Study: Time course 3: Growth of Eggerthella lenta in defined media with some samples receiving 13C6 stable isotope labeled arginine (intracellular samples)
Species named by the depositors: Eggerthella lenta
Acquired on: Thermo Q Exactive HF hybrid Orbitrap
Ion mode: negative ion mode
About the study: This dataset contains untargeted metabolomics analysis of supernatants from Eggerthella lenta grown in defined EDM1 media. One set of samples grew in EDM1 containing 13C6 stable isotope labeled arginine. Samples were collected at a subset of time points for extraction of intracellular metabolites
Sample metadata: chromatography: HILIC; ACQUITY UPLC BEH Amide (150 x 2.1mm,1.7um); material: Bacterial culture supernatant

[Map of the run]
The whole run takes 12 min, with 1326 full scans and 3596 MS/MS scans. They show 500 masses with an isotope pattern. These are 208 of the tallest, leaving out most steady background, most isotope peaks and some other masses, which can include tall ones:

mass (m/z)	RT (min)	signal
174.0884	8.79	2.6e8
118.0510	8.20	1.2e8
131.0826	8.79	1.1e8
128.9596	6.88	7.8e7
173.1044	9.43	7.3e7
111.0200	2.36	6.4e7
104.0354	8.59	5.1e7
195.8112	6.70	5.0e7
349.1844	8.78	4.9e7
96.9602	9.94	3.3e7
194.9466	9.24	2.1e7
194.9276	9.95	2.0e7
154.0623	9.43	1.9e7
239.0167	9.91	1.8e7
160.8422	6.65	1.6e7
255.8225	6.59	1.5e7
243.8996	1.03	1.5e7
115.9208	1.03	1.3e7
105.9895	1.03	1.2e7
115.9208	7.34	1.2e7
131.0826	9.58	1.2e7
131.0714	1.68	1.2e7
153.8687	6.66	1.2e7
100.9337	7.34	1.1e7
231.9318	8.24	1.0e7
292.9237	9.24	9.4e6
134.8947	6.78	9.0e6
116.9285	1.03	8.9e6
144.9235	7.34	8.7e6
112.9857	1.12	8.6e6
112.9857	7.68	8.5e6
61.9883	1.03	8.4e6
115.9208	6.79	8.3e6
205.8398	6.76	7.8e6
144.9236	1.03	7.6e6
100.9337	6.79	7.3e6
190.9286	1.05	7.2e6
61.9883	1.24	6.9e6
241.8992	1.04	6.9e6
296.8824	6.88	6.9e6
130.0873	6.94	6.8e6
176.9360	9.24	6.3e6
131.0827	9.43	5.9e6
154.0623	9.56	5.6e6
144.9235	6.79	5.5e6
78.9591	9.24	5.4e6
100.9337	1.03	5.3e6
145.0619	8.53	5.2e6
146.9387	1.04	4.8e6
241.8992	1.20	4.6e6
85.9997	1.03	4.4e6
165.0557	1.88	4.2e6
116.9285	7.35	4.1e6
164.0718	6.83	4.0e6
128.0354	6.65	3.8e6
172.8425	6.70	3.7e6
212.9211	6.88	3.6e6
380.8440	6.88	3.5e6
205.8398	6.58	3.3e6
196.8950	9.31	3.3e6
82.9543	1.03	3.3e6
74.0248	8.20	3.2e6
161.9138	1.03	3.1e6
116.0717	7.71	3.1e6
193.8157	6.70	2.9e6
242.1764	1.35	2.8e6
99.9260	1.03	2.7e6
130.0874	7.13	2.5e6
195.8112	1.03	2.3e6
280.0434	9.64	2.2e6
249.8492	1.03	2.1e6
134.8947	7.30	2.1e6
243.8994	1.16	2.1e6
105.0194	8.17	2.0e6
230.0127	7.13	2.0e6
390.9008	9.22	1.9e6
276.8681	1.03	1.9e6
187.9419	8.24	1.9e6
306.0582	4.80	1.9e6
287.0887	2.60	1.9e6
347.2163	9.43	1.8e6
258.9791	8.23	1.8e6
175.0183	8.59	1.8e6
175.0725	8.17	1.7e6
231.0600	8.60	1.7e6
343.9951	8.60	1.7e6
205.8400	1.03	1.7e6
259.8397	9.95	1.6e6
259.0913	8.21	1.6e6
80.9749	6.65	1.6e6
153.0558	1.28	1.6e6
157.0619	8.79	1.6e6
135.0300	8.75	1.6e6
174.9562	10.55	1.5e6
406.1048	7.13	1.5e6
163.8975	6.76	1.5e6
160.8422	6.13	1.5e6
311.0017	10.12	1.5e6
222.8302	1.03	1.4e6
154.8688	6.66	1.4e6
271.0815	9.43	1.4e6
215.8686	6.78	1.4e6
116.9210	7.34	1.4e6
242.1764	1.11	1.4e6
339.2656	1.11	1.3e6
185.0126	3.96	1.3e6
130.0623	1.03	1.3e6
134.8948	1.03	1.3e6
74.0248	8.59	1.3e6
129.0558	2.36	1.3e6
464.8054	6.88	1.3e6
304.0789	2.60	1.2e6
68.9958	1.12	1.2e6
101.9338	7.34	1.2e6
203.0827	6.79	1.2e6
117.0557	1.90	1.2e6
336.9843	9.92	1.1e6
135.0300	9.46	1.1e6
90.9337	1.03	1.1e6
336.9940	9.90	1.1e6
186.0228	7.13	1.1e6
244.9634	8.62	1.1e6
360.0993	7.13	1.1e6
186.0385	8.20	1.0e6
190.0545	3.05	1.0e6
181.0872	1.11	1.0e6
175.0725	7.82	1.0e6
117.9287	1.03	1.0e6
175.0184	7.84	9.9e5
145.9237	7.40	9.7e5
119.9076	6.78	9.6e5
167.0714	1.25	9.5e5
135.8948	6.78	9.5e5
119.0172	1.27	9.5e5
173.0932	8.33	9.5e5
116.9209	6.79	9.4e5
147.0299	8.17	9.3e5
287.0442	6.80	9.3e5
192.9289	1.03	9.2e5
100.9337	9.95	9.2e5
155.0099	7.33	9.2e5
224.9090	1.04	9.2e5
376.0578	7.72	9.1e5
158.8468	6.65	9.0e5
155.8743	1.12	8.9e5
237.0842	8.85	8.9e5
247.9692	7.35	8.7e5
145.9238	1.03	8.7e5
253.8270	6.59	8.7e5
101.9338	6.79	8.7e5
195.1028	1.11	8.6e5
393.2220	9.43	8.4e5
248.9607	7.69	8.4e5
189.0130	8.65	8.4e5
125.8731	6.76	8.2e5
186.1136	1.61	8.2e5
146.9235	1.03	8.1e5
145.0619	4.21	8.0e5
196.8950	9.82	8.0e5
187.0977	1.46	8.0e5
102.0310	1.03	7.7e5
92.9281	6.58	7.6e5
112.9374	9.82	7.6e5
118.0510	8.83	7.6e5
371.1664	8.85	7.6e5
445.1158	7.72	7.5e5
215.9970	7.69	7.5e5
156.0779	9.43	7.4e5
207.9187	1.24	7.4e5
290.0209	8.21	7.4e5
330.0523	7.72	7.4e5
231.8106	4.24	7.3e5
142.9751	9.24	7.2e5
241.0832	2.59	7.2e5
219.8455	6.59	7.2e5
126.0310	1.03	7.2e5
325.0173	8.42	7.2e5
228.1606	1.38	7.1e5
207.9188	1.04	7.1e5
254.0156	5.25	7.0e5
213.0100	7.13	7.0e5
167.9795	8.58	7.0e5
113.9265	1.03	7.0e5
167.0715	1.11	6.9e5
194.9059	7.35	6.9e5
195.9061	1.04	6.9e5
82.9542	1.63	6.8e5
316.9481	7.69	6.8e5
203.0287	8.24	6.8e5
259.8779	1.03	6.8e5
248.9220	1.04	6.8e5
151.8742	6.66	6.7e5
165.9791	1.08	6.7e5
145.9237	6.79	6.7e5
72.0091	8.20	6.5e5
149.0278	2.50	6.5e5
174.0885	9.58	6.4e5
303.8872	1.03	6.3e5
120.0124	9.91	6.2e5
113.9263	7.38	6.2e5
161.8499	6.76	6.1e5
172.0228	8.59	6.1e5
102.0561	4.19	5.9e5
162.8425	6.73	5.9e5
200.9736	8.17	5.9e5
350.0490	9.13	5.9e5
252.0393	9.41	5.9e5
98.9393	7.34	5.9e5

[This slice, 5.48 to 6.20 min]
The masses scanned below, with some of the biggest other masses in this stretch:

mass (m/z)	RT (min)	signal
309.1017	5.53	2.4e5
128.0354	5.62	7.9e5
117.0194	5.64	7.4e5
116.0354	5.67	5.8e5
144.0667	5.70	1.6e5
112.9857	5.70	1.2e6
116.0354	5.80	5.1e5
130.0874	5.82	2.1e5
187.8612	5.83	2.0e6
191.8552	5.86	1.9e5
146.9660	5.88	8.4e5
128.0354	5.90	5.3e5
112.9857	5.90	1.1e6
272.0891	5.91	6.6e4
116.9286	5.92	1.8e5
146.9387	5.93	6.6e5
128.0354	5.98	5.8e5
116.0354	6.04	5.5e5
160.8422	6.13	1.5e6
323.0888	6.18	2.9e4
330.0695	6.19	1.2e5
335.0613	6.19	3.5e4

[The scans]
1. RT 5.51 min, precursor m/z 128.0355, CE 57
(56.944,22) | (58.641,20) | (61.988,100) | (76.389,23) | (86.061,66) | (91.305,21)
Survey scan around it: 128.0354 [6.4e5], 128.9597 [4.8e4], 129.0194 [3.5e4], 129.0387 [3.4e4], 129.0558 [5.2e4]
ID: The ion is C5H6NO3-. Much of the strong signal is not assigned to this ion.

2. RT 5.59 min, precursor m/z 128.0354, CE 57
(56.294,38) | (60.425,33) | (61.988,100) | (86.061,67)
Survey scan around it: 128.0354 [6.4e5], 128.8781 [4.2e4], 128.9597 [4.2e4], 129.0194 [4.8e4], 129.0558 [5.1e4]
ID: The ion is C5H6NO3-. Much of the strong signal is not assigned to this ion.

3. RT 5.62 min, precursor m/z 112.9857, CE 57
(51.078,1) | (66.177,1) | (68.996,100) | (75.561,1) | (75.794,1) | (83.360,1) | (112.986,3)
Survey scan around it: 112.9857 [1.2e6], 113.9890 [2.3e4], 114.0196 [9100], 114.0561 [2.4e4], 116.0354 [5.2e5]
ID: Likely Trifluoroacetic acid, O=C(O)C(F)(F)F (C2HF3O2, [M-H]-). This scan alone may not settle the call.
Annotated peaks:
- 112.986: precursor
- 68.996: CF3- (CO2 lost)
Ranked candidates for C2HF3O2 [M-H]-:
- 0.72 Trifluoroacetic acid, O=C(O)C(F)(F)F
- 0.28 something else

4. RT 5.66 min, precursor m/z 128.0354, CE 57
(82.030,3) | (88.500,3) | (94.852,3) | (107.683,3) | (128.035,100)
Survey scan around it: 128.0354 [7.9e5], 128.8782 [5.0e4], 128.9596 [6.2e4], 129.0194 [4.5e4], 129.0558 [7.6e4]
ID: The ion is C5H6NO3-. This scan alone may not settle the call.

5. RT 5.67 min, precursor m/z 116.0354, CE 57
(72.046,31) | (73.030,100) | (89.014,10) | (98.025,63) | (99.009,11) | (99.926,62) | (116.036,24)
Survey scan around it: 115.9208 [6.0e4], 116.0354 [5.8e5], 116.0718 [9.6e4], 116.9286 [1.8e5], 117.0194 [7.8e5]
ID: The ion is C4H6NO3-.
Annotated peaks:
- 116.036: precursor
- 99.009: C4H3O3- (NH3 lost)
- 98.025: C4H4NO2- (H2O lost)
- 73.030: C3H5O2- (HNCO lost)
- 72.046: C3H6NO- (CO2 lost)

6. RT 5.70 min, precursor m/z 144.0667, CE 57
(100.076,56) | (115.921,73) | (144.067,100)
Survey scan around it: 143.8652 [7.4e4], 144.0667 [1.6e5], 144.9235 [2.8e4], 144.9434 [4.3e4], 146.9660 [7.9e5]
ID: Ion formula probably C6H10NO3-.

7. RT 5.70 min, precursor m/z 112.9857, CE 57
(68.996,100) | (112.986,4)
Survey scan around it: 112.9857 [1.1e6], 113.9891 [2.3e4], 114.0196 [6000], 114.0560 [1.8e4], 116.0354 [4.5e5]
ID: Likely Trifluoroacetic acid, O=C(O)C(F)(F)F (C2HF3O2, [M-H]-). This scan alone may not settle the call.
Annotated peaks:
- 112.986: precursor
- 68.996: CF3- (CO2 lost)
Ranked candidates for C2HF3O2 [M-H]-:
- 0.76 Trifluoroacetic acid, O=C(O)C(F)(F)F
- 0.24 something else

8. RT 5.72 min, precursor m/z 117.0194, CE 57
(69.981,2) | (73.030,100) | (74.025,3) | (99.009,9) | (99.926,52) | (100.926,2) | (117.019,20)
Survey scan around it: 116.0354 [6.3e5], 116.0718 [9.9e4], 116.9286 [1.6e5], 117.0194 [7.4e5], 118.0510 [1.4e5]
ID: Likely Succinic acid, O=C(O)CCC(=O)O (C4H6O4, [M-H]-).
Annotated peaks:
- 117.019: precursor
- 99.009: C4H3O3- (H2O lost)
- 73.030: C3H5O2- (CO2 lost)
Ranked candidates for C4H6O4 [M-H]-:
- 0.75 Succinic acid, O=C(O)CCC(=O)O
- 0.25 something else

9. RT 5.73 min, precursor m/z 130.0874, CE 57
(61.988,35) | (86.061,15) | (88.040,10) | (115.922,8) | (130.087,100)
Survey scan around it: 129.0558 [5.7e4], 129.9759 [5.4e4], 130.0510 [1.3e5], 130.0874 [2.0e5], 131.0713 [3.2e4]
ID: The ion is C6H12NO2-. The spectrum may be mixed.

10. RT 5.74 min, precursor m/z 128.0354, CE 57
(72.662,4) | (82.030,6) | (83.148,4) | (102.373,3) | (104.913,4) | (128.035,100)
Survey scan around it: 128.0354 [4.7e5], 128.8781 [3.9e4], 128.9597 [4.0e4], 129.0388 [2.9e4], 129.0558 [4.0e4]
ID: The ion is C5H6NO3-. This scan alone may not settle the call.

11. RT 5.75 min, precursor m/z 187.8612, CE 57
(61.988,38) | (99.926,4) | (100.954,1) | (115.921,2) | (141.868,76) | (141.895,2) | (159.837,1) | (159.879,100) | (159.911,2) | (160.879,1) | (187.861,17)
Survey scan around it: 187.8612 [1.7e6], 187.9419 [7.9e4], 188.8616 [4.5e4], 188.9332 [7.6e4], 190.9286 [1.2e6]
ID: Reads as inorganic or metal-containing ion.

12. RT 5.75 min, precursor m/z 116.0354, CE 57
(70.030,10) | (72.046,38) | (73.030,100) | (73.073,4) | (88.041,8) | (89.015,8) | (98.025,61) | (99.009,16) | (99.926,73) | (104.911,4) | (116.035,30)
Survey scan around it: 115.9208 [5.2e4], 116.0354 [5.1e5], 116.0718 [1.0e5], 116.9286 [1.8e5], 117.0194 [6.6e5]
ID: The ion is C4H6NO3-.
Annotated peaks:
- 116.035: precursor
- 99.009: C4H3O3- (NH3 lost)
- 98.025: C4H4NO2- (H2O lost)
- 88.041: C3H6NO2- (CO lost)
- 73.030: C3H5O2- (HNCO lost)
- 72.046: C3H6NO- (CO2 lost)
- 70.030: C3H4NO- (CH2O2 lost)

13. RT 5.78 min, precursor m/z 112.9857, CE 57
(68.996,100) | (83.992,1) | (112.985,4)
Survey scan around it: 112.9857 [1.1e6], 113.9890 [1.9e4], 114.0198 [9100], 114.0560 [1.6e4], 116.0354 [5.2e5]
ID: Likely Trifluoroacetic acid, O=C(O)C(F)(F)F (C2HF3O2, [M-H]-).
Annotated peaks:
- 112.985: precursor
- 68.996: CF3- (CO2 lost)
Ranked candidates for C2HF3O2 [M-H]-:
- 0.72 Trifluoroacetic acid, O=C(O)C(F)(F)F
- 0.28 something else

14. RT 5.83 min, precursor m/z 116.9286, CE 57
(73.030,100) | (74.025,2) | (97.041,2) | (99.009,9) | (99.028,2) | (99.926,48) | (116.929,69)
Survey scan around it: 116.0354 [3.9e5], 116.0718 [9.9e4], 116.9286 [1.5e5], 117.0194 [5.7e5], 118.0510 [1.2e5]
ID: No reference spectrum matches. Formula: undetermined. The spectrum may be mixed.

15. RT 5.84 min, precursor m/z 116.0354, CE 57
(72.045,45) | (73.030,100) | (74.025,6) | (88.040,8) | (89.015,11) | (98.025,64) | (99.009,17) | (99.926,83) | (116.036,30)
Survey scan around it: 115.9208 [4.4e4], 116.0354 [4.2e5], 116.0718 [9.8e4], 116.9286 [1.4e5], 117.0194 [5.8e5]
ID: The ion is C4H6NO3-.
Annotated peaks:
- 116.036: precursor
- 99.009: C4H3O3- (NH3 lost)
- 98.025: C4H4NO2- (H2O lost)
- 88.040: C3H6NO2- (CO lost)
- 74.025: C2H4NO2- (C2H2O lost)
- 73.030: C3H5O2- (HNCO lost)
- 72.045: C3H6NO- (CO2 lost)

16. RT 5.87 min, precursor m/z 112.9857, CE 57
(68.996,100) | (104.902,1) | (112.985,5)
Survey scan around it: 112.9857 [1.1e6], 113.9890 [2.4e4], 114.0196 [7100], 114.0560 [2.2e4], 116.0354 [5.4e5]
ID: Likely Trifluoroacetic acid, O=C(O)C(F)(F)F (C2HF3O2, [M-H]-). This scan alone may not settle the call.
Annotated peaks:
- 112.985: precursor
- 68.996: CF3- (CO2 lost)
Ranked candidates for C2HF3O2 [M-H]-:
- 0.70 Trifluoroacetic acid, O=C(O)C(F)(F)F
- 0.30 something else

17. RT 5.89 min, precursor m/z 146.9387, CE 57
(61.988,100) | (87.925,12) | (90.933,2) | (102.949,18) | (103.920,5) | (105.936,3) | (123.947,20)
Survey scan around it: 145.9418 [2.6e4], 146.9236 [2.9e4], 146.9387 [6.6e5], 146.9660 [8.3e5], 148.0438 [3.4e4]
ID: Reads as inorganic or metal-containing ion. The spectrum may be mixed.

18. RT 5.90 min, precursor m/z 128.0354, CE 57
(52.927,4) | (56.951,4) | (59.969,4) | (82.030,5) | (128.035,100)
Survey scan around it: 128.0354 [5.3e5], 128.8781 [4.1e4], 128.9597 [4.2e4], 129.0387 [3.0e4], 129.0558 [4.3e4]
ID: The ion is C5H6NO3-.

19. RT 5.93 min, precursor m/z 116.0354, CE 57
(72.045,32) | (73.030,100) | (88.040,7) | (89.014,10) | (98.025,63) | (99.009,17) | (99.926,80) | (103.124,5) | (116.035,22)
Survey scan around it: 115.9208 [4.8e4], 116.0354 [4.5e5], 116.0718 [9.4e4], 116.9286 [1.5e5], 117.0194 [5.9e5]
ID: The ion is C4H6NO3-.
Annotated peaks:
- 116.035: precursor
- 99.009: C4H3O3- (NH3 lost)
- 98.025: C4H4NO2- (H2O lost)
- 88.040: C3H6NO2- (CO lost)
- 73.030: C3H5O2- (HNCO lost)
- 72.045: C3H6NO- (CO2 lost)

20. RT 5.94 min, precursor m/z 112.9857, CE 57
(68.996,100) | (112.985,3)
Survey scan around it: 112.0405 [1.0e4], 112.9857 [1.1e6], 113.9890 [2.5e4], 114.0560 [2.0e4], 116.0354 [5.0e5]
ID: Likely Trifluoroacetic acid, O=C(O)C(F)(F)F (C2HF3O2, [M-H]-). This scan alone may not settle the call.
Annotated peaks:
- 112.985: precursor
- 68.996: CF3- (CO2 lost)
Ranked candidates for C2HF3O2 [M-H]-:
- 0.72 Trifluoroacetic acid, O=C(O)C(F)(F)F
- 0.28 something else

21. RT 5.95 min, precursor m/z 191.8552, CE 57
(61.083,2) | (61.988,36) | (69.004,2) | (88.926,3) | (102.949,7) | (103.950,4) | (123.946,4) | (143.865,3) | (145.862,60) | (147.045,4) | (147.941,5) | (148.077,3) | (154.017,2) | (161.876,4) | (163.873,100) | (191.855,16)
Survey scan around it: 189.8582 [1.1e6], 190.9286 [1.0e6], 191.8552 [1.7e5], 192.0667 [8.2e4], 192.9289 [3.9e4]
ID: Reads as inorganic or metal-containing ion.

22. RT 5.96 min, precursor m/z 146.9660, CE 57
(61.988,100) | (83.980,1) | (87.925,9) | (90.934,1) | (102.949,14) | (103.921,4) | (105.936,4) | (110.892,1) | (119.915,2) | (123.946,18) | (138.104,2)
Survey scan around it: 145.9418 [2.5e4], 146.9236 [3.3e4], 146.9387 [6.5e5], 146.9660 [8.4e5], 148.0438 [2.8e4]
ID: Reads as inorganic or metal-containing ion. This scan alone may not settle the call.

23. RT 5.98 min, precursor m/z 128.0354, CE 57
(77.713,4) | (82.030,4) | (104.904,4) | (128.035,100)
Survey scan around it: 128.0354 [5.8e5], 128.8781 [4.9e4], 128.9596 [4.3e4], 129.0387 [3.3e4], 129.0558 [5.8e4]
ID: The ion is C5H6NO3-. This scan alone may not settle the call.

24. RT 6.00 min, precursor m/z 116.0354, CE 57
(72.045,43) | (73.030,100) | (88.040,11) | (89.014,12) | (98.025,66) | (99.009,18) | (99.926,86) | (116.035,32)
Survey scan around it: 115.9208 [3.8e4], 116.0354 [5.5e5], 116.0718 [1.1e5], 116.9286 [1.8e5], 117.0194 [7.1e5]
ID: The ion is C4H6NO3-.
Annotated peaks:
- 116.035: precursor
- 99.009: C4H3O3- (NH3 lost)
- 98.025: C4H4NO2- (H2O lost)
- 88.040: C3H6NO2- (CO lost)
- 73.030: C3H5O2- (HNCO lost)
- 72.045: C3H6NO- (CO2 lost)

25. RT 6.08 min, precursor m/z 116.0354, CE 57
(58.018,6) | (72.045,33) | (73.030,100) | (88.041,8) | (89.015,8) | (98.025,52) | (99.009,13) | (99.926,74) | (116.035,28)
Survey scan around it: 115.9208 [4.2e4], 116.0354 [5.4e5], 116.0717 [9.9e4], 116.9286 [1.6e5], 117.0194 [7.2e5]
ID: The ion is C4H6NO3-.
Annotated peaks:
- 116.035: precursor
- 99.009: C4H3O3- (NH3 lost)
- 98.025: C4H4NO2- (H2O lost)
- 88.041: C3H6NO2- (CO lost)
- 73.030: C3H5O2- (HNCO lost)
- 72.045: C3H6NO- (CO2 lost)

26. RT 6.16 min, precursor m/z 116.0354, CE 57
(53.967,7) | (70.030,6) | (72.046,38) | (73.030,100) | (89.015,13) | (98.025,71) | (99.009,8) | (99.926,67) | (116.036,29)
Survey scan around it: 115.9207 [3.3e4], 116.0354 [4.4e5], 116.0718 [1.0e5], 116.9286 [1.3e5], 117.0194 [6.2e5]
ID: The ion is C4H6NO3-.
Annotated peaks:
- 116.036: precursor
- 99.009: C4H3O3- (NH3 lost)
- 98.025: C4H4NO2- (H2O lost)
- 73.030: C3H5O2- (HNCO lost)
- 72.046: C3H6NO- (CO2 lost)
- 70.030: C3H4NO- (CH2O2 lost)

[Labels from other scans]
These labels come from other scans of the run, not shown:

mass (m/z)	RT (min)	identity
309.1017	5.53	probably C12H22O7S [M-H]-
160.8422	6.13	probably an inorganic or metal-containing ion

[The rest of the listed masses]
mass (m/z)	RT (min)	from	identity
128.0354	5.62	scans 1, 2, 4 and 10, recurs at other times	probably C5H6NO3- (the spectrum may be mixed) (perhaps background, or a peak's tail)
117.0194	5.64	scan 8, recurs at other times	likely Succinic acid, C4H6O4 [M-H]- (perhaps background, or a peak's tail)
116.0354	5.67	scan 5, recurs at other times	C4H6NO3- (perhaps background, or a peak's tail)
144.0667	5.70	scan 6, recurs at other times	tentatively C6H10NO3- (perhaps background, or a peak's tail)
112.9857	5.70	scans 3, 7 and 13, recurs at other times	likely Trifluoroacetic acid, C2HF3O2 [M-H]-, usually a lab contaminant (perhaps background, or a peak's tail)
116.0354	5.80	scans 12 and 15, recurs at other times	C4H6NO3- (perhaps background, or a peak's tail)
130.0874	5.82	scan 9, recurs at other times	probably C6H12NO2- (the spectrum may be mixed) (perhaps background, or a peak's tail)
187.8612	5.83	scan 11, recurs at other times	probably an inorganic or metal-containing ion (perhaps background, or a peak's tail)
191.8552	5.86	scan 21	probably an inorganic or metal-containing ion
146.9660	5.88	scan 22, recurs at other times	probably an inorganic or metal-containing ion (perhaps background, or a peak's tail)
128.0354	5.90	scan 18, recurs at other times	probably C5H6NO3- (perhaps background, or a peak's tail)
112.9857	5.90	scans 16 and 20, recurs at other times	likely Trifluoroacetic acid, C2HF3O2 [M-H]-, usually a lab contaminant (perhaps background, or a peak's tail)
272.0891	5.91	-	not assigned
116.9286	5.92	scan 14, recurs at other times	not assigned (perhaps background, or a peak's tail)
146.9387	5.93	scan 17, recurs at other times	probably an inorganic or metal-containing ion (perhaps background, or a peak's tail)
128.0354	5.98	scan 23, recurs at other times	probably C5H6NO3- (perhaps background, or a peak's tail)
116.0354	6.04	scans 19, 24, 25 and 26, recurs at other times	C4H6NO3- (perhaps background, or a peak's tail)
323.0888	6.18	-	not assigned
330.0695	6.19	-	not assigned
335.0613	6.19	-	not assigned